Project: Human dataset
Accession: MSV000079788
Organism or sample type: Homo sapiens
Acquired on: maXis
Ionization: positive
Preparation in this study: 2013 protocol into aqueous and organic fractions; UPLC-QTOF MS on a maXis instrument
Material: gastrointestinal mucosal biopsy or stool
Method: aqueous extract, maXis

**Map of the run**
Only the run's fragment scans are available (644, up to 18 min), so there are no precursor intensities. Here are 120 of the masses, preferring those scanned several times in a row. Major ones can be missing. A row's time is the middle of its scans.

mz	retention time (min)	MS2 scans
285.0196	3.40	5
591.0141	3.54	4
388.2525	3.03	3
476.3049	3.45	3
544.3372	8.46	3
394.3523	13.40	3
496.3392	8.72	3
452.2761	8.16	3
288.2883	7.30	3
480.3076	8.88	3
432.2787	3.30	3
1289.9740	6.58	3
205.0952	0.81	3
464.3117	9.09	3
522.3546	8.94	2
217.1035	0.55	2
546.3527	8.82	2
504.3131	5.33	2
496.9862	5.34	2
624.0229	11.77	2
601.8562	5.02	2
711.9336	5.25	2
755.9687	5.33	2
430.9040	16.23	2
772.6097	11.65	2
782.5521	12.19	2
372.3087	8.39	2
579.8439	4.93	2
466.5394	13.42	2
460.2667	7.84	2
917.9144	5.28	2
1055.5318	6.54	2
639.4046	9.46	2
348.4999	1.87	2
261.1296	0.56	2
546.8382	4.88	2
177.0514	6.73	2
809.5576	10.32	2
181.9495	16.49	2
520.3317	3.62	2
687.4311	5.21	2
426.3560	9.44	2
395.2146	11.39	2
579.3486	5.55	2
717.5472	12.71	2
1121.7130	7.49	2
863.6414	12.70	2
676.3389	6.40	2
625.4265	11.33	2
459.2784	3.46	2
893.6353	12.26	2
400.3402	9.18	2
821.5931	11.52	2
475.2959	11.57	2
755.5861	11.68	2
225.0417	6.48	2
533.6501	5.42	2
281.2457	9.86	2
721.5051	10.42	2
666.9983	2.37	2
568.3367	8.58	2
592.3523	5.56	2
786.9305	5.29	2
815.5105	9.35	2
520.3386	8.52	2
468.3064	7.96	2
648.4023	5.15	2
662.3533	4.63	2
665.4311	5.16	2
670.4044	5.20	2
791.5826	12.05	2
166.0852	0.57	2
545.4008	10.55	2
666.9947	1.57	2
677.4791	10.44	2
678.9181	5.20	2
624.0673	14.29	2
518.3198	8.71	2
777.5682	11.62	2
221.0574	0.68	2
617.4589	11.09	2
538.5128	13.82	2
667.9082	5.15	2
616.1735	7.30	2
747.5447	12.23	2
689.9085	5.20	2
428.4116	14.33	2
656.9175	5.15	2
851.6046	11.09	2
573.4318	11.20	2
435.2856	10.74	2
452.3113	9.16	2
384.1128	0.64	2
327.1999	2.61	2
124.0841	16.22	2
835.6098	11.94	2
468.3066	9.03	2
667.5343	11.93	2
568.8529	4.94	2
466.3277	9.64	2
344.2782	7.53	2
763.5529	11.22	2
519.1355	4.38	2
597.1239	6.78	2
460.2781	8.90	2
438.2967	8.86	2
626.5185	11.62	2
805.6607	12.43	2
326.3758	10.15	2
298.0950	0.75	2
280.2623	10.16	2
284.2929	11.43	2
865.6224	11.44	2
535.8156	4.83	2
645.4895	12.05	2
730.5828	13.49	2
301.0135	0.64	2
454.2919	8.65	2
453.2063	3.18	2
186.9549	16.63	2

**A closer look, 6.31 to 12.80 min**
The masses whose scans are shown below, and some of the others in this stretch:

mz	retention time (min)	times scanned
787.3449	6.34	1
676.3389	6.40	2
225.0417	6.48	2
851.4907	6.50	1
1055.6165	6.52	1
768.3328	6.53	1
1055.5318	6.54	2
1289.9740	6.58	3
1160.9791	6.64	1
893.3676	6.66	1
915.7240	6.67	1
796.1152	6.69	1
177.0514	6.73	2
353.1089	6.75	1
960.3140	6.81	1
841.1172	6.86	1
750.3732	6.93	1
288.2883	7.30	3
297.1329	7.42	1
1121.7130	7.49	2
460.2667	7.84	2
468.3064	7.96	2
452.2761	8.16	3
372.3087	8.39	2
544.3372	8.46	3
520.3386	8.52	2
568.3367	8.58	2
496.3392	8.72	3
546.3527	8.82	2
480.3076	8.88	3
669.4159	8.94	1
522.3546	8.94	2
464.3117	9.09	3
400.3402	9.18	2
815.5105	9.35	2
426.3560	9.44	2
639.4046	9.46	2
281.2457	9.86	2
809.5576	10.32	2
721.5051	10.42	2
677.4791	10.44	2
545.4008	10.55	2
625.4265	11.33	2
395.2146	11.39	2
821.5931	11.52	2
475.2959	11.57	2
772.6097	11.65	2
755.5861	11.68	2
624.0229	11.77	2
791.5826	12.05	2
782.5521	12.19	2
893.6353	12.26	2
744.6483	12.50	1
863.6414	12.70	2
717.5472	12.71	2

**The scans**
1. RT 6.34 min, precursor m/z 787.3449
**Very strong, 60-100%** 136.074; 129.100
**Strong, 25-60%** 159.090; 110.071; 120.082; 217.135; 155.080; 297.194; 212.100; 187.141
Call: No formula scored well. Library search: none.

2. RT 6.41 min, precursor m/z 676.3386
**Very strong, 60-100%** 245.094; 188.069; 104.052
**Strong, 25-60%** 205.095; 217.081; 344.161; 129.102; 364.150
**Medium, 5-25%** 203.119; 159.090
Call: Low-mass fragments fit 159.090 C10H11N2+. Commonly read as 159.090 (tryptophan immonium), though other structures fit. No formula scored well. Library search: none.

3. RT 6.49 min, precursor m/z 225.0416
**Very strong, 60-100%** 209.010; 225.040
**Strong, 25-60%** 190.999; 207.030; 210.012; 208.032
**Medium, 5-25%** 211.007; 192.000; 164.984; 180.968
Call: Best ion formula, uncertain: C10H10ClN2O2+.

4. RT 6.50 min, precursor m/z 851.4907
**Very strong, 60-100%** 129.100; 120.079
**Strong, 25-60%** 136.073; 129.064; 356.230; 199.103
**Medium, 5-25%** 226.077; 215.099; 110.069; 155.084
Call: No formula scored well. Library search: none.

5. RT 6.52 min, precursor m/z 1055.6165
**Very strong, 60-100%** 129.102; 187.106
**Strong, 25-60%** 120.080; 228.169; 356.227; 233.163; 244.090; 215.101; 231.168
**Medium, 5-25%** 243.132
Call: Low-mass fragments fit 120.080 C8H10N+. Commonly read as 120.080 (phenylalanine immonium), though other structures fit. No formula scored well. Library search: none.

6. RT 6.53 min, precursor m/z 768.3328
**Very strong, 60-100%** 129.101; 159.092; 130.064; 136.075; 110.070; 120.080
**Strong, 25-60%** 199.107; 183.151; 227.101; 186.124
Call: Best ion formula, uncertain: C40H46N7O9+. Confidence 0.56.
Peak formulas, by exact mass: 110.070 = C5H8N3+; 120.080 = C8H10N+; 129.101 = C6H13N2O+; 130.064 = C9H8N+; 136.075 = C8H10NO+; 199.107 = C9H15N2O3+

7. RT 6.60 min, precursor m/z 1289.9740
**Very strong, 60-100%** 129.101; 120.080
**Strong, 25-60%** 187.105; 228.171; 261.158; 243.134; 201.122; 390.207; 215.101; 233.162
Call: Low-mass fragments fit 120.080 C8H10N+. Commonly read as 120.080 (phenylalanine immonium), though other structures fit. No formula scored well. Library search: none.

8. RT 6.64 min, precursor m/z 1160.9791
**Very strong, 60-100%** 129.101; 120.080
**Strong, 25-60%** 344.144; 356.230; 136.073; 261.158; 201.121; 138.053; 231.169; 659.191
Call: Low-mass fragments fit 120.080 C8H10N+. Commonly read as 120.080 (phenylalanine immonium), though other structures fit. No formula scored well. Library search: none.

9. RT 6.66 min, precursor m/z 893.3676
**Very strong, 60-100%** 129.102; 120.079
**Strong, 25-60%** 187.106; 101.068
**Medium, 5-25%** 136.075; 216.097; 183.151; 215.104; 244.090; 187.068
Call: Low-mass fragments fit 129.102 C6H13N2O+. No formula scored well. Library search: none.

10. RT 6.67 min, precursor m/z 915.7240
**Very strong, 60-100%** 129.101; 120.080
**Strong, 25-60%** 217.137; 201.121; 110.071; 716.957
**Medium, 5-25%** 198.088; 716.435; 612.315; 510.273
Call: Low-mass fragments fit 120.080 C8H10N+. Commonly read as 120.080 (phenylalanine immonium), though other structures fit. No formula scored well. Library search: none.

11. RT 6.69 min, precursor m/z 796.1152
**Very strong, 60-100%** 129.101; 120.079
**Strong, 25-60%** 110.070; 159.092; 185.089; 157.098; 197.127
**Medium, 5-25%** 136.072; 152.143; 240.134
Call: Low-mass fragments fit 152.143 C10H18N+. No formula scored well. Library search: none.

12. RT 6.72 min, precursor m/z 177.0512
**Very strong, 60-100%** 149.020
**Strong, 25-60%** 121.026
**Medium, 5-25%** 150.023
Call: Best ion formula, uncertain: C8H10NaO3+. A better scan would help confirm this. Confidence 0.80.
Peak formulas, by exact mass: 149.020 = C6H6NaO3+

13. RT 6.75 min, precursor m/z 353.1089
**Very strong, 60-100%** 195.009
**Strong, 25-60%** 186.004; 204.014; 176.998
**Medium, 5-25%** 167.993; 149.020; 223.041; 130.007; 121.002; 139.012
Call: Low-mass fragments fit 139.012 C5H3N2O3+. Tentative formulas, best first: C15H21N4O2S2+ 0.16. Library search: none.

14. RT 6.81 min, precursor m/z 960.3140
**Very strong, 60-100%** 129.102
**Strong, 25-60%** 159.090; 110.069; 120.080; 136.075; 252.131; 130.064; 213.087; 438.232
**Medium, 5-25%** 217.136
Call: Low-mass fragments fit 159.090 C10H11N2+, 130.064 C9H8N+, 129.102 C6H13N2O+, 120.080 C8H10N+. Commonly read as 159.090 (tryptophan immonium), 130.064 (indole methylene), 120.080 (phenylalanine immonium), though other structures fit. No formula scored well. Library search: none.

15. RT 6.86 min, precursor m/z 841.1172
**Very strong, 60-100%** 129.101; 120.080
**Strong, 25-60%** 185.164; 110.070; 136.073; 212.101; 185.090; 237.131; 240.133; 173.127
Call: Low-mass fragments fit 120.080 C8H10N+. Commonly read as 120.080 (phenylalanine immonium), though other structures fit. No formula scored well. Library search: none.

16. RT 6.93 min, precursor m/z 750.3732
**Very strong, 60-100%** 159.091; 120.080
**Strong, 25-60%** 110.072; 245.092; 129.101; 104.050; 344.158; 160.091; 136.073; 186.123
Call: Low-mass fragments fit 120.080 C8H10N+. Commonly read as 120.080 (phenylalanine immonium), though other structures fit. No formula scored well. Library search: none.

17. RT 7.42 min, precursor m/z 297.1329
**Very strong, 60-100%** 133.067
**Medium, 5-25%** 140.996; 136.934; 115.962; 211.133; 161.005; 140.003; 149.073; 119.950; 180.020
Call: Losses from the precursor: C3H2O3 to 211.133. No formula scored well. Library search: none.

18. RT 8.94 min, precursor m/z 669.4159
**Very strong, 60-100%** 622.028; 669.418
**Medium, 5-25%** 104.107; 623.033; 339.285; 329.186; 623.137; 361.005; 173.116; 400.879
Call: Low-mass fragments fit 104.107 C5H14NO+. No formula scored well. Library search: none.

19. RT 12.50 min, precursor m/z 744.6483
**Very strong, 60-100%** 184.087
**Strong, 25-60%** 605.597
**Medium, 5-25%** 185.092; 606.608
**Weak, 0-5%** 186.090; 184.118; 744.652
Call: Best ion formula, uncertain: C47H86NO5+.
Peak formulas, by exact mass: 605.597 = C44H77+; 744.652 = precursor

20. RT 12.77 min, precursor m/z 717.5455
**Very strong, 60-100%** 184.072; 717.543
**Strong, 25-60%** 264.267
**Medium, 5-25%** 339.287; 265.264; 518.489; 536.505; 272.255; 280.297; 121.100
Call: Low-mass fragments fit 121.100 C9H13+. No formula scored well. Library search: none.

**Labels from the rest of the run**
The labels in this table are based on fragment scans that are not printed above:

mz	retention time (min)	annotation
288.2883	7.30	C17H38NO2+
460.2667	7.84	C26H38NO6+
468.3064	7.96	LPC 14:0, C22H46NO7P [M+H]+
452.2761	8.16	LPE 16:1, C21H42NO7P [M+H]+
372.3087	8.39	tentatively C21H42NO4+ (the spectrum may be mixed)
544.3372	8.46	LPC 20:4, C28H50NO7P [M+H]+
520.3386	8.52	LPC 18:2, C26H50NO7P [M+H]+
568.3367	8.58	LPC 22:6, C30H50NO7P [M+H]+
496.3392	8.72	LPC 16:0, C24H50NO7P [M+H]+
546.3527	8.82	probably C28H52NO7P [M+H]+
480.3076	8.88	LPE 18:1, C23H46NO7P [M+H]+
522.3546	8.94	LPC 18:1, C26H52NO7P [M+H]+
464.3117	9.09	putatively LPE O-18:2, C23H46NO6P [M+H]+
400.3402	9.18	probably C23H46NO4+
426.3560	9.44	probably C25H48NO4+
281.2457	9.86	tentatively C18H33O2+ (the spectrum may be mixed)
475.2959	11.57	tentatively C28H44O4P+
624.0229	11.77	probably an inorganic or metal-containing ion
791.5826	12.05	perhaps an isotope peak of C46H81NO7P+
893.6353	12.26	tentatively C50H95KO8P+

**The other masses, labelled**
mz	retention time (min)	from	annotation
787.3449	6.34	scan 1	unknown
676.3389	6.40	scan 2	unknown
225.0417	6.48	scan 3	tentatively C10H10ClN2O2+
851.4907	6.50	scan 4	unknown
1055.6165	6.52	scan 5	unknown
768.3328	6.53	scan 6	tentatively C40H46N7O9+
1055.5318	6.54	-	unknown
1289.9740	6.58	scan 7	unknown
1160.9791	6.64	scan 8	unknown
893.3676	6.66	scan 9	unknown
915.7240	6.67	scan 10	unknown
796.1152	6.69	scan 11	unknown
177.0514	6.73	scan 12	tentatively C8H10NaO3+
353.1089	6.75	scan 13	unknown
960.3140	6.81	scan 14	unknown
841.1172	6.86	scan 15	unknown
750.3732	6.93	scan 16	unknown
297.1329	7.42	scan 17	unknown
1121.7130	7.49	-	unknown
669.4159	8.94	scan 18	unknown
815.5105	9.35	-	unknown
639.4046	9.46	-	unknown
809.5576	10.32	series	probably an ethoxylated polymer, in a series with steps of C2H4O
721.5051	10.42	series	probably an ethoxylated polymer, in a series with steps of C2H4O
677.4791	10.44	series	probably an ethoxylated polymer, in a series with steps of C2H4O
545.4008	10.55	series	probably an ethoxylated polymer, in a series with steps of C2H4O
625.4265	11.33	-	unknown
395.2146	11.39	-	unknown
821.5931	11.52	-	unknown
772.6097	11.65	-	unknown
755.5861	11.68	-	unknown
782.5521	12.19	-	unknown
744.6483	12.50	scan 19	tentatively C47H86NO5+
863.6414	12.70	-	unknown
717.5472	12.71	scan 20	unknown